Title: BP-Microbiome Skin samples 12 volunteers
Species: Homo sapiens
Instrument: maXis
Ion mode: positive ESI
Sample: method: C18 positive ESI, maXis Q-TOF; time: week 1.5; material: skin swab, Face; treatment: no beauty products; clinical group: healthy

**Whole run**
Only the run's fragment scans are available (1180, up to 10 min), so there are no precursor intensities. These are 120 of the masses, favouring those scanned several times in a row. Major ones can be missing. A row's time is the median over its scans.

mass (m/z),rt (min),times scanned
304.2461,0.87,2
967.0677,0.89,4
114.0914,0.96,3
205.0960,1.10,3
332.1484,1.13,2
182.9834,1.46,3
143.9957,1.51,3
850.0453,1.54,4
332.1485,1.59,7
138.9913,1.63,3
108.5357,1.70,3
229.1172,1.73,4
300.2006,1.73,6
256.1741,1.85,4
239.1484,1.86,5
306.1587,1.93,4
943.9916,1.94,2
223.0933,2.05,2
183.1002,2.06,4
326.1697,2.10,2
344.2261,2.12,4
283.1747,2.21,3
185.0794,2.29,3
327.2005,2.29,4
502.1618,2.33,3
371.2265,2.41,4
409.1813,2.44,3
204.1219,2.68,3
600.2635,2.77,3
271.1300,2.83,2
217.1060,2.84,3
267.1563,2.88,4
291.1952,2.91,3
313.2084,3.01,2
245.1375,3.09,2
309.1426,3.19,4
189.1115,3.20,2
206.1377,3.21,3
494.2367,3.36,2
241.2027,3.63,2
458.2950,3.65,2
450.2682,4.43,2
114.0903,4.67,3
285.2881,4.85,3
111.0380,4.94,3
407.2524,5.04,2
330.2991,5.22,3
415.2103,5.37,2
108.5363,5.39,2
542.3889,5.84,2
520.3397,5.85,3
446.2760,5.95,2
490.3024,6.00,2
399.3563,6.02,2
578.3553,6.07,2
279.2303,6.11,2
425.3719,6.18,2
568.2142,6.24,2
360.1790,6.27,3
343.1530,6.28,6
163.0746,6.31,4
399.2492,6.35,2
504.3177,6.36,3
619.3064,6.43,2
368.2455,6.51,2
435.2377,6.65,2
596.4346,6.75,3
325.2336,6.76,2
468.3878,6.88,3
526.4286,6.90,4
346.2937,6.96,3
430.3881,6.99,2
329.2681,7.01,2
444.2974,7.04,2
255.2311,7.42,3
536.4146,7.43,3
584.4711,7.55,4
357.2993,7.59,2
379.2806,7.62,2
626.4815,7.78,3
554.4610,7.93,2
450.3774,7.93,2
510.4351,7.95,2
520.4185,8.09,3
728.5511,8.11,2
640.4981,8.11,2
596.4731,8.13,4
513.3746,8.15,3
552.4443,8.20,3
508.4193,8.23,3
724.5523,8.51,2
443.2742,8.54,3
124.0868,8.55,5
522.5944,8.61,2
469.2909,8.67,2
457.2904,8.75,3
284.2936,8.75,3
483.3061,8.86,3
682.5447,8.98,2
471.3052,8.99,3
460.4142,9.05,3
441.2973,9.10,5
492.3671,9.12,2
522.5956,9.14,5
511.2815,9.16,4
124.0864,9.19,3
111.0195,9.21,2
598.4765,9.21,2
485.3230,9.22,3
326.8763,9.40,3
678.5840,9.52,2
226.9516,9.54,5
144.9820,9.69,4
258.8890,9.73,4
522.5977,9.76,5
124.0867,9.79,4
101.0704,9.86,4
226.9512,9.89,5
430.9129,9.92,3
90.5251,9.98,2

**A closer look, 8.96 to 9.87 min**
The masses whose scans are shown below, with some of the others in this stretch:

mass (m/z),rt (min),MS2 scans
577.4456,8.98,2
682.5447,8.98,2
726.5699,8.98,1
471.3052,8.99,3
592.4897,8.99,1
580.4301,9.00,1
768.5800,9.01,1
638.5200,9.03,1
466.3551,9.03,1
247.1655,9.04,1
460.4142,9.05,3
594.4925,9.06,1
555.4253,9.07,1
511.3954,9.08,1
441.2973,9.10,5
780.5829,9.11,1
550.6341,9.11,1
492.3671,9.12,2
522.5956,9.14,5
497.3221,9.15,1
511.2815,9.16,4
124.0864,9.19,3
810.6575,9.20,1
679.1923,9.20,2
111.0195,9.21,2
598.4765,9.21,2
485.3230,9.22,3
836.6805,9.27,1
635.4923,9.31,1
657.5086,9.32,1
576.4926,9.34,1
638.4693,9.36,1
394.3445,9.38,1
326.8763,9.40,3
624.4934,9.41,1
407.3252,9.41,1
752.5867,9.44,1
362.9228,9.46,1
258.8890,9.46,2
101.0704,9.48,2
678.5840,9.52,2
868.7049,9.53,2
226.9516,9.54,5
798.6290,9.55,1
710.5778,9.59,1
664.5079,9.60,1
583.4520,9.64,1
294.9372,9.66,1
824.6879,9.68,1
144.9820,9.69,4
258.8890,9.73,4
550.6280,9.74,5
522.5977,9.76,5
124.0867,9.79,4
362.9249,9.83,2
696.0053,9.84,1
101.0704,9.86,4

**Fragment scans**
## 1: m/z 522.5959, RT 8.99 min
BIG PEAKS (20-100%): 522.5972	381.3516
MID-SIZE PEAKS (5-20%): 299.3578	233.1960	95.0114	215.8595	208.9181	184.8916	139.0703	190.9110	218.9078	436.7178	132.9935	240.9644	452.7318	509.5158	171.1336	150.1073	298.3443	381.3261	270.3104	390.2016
Best ion formula, uncertain: C36H76N+. This scan alone may not settle the call. Much of the strong signal is not assigned to this ion.

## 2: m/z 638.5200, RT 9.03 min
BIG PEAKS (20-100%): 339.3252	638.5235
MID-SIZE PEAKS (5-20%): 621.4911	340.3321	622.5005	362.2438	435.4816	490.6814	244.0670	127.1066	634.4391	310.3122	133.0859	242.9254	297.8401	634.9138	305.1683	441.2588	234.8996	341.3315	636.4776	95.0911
Mass differences fit NH3 to 621.4911. Tentative formulas, best first: C34H72NO9+, score 0.45. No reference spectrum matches.

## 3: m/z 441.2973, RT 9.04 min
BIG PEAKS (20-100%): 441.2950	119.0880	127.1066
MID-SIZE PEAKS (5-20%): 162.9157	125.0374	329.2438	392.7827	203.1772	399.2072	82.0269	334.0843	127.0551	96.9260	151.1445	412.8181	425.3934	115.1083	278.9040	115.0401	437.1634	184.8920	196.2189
Best ion formula, uncertain: C26H42NaO4+. Another ion of the same compound would help confirm this.

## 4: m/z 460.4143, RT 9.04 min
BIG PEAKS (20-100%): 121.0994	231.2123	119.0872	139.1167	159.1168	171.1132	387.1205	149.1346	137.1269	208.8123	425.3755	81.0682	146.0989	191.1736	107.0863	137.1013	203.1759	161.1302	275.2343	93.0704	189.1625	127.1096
Best ion formula, uncertain: C30H54NO2+. Much of the strong signal is not assigned to this ion.

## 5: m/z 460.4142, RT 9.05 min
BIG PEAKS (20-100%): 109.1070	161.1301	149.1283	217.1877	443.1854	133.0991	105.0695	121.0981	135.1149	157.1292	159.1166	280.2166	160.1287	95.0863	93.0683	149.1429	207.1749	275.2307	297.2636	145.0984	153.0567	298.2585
Ion formula C30H54NO2+; adduct and structure open. This scan alone may not settle the call. Much of the strong signal is not assigned to this ion.

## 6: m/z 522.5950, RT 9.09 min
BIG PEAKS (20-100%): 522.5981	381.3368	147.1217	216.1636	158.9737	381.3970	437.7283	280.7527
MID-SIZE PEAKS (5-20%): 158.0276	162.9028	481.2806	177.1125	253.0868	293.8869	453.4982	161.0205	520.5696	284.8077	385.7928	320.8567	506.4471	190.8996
Best ion formula, uncertain: C36H76N+. This scan alone may not settle the call. Much of the strong signal is not assigned to this ion.

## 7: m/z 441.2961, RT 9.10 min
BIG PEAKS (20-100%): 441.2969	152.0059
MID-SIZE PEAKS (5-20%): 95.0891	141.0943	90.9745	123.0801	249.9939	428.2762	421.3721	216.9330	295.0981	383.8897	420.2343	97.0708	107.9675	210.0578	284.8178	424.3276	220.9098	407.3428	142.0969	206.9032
Ion formula C26H42NaO4+; adduct and structure open. Another ion of the same compound would help confirm this. Much of the strong signal is not assigned to this ion.

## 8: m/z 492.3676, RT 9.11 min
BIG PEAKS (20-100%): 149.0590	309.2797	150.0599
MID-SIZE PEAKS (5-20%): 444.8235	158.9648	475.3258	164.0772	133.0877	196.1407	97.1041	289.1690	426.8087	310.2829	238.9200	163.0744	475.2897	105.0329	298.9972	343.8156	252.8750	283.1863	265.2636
Best ion formula, uncertain: C29H50NO5+.
Assigned peaks:
- m/z 309.2797 C20H37O2+
- m/z 163.0744 C10H11O2+
- m/z 149.0590 C9H9O2+
- m/z 105.0329 C7H5O+

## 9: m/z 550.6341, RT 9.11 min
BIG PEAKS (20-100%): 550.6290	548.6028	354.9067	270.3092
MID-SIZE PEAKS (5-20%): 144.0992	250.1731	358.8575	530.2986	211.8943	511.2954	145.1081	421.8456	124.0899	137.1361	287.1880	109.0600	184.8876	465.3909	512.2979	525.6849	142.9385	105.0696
Best ion formula, uncertain: C38H80N+. This scan alone may not settle the call. Much of the strong signal is not assigned to this ion.

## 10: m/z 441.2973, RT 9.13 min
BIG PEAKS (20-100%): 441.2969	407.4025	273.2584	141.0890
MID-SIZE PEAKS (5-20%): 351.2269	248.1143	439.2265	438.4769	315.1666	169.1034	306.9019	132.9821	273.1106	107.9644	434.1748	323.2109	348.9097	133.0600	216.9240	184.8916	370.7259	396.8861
Best ion formula, uncertain: C26H42NaO4+. Another ion of the same compound would help confirm this. Much of the strong signal is not assigned to this ion.

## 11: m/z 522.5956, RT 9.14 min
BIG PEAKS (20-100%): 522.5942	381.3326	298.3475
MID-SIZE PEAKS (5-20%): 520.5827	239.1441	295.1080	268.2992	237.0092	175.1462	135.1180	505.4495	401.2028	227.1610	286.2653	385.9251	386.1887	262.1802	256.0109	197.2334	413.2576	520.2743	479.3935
Best ion formula, uncertain: C36H76N+. This scan alone may not settle the call.

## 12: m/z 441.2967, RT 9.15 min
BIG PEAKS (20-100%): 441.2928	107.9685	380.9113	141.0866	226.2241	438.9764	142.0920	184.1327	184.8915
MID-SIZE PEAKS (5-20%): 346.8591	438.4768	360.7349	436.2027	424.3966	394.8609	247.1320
Best ion formula, uncertain: C26H42NaO4+. Another ion of the same compound would help confirm this. Much of the strong signal is not assigned to this ion.

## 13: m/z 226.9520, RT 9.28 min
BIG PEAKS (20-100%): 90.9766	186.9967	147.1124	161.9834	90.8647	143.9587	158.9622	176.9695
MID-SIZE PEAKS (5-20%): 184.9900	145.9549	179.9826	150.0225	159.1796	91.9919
Likely salt cluster ion. This scan alone may not settle the call.

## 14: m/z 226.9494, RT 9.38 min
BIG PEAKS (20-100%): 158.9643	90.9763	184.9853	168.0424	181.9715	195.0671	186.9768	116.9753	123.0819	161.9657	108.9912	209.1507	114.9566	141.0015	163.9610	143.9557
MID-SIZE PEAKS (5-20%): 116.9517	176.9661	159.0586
Likely salt cluster ion. This scan alone may not settle the call.

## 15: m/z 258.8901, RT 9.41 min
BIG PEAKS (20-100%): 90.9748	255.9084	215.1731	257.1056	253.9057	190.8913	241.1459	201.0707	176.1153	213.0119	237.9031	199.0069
Likely inorganic or metal-containing ion. This scan alone may not settle the call.

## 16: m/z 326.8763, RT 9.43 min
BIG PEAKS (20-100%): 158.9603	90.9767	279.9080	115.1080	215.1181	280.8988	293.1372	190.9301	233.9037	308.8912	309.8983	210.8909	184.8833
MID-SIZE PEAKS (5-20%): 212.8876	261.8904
Likely inorganic or metal-containing ion. This scan alone may not settle the call.

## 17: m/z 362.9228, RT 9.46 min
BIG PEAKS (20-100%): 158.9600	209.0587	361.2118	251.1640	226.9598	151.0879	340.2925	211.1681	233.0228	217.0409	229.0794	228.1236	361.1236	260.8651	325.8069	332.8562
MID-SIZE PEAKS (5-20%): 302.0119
Likely salt cluster ion. This scan alone may not settle the call.

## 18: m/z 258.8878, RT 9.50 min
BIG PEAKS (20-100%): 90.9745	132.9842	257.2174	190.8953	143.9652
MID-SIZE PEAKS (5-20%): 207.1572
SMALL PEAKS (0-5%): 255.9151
Likely inorganic or metal-containing ion. This scan alone may not settle the call.

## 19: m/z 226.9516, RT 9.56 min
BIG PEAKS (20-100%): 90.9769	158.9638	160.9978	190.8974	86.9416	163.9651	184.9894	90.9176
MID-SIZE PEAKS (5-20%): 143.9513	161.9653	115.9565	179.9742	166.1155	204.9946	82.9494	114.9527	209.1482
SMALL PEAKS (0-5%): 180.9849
Likely salt cluster ion. This scan alone may not settle the call.

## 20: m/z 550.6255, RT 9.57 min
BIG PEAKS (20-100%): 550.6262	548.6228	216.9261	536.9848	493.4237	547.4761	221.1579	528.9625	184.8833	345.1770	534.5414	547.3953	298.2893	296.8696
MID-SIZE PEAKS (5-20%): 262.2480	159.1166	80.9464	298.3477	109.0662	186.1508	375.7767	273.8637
Best ion formula, uncertain: C38H80N+. This scan alone may not settle the call. Much of the strong signal is not assigned to this ion.

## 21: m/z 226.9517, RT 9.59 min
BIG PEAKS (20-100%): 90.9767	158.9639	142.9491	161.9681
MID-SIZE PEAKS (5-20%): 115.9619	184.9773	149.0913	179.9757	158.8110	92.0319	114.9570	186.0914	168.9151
Likely salt cluster ion.

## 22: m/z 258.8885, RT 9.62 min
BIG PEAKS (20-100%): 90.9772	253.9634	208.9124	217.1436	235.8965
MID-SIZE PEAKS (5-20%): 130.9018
Likely inorganic or metal-containing ion. This scan alone may not settle the call.

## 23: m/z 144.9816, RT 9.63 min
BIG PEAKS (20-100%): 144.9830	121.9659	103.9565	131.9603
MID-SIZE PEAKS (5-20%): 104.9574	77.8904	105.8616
Likely inorganic or metal-containing ion.

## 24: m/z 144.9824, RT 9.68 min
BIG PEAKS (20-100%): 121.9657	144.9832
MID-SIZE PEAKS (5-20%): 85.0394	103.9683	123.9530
Best ion formula, uncertain: C5H2N2NaS+. This scan alone may not settle the call.

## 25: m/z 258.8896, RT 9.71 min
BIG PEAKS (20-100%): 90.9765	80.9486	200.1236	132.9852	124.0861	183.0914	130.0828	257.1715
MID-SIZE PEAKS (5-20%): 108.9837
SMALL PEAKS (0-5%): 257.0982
Best ion formula, uncertain: C7H3Cl4O2+. This scan alone may not settle the call. Much of the strong signal is not assigned to this ion.

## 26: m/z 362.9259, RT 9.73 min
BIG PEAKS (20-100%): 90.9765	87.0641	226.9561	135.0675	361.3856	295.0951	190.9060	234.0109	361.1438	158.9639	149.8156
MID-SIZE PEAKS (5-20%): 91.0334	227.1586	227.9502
Likely salt cluster ion. This scan alone may not settle the call.

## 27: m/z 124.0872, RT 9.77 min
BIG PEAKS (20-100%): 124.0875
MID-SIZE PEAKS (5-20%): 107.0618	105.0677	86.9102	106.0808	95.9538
Ion formula C6H10N3+; adduct and structure open. This scan alone may not settle the call.

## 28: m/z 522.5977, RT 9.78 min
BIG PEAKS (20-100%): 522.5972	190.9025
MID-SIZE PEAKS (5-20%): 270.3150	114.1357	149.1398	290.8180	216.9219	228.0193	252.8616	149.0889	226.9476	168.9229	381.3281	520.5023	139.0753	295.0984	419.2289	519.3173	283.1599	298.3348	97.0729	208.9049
Best ion formula, uncertain: C36H76N+. Much of the strong signal is not assigned to this ion.

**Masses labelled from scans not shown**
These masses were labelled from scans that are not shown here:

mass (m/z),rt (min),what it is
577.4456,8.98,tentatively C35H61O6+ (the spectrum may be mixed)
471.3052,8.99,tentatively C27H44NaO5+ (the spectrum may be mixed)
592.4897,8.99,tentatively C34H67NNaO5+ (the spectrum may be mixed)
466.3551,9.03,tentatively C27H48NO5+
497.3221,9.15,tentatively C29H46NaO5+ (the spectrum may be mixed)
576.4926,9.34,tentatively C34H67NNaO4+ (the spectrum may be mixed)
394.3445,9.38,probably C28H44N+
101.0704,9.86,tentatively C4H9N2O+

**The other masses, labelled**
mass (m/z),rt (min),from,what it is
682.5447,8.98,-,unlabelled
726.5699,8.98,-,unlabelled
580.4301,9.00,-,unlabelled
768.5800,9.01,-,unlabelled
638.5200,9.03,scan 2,unlabelled
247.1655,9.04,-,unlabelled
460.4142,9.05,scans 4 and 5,tentatively C30H54NO2+ (the spectrum may be mixed)
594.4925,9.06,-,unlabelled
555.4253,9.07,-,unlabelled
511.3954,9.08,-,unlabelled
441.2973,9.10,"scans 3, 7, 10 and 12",tentatively C26H42NaO4+
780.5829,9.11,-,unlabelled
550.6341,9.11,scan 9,tentatively C38H80N+ (the spectrum may be mixed)
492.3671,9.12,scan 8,tentatively C29H50NO5+
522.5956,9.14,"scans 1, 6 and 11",tentatively C36H76N+ (the spectrum may be mixed)
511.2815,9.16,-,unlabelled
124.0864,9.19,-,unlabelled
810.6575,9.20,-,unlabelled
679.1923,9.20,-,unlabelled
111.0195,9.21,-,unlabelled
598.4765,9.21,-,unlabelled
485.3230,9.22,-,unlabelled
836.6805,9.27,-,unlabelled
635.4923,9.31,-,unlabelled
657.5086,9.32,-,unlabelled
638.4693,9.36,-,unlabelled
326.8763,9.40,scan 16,probably an inorganic or metal-containing ion
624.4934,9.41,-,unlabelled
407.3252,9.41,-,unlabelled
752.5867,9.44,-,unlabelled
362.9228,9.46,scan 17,probably a salt cluster ion
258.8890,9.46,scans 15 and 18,probably an inorganic or metal-containing ion
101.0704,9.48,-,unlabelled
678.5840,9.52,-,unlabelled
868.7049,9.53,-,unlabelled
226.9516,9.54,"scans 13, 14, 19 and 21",probably a salt cluster ion
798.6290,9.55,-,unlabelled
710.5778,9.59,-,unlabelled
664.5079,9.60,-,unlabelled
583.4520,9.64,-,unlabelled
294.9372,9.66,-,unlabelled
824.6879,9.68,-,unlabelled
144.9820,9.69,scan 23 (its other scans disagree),probably an inorganic or metal-containing ion
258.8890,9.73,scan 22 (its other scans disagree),probably an inorganic or metal-containing ion
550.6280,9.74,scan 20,tentatively C38H80N+ (the spectrum may be mixed)
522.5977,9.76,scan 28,tentatively C36H76N+ (the spectrum may be mixed)
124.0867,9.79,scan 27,probably C6H10N3+
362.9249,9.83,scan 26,probably a salt cluster ion
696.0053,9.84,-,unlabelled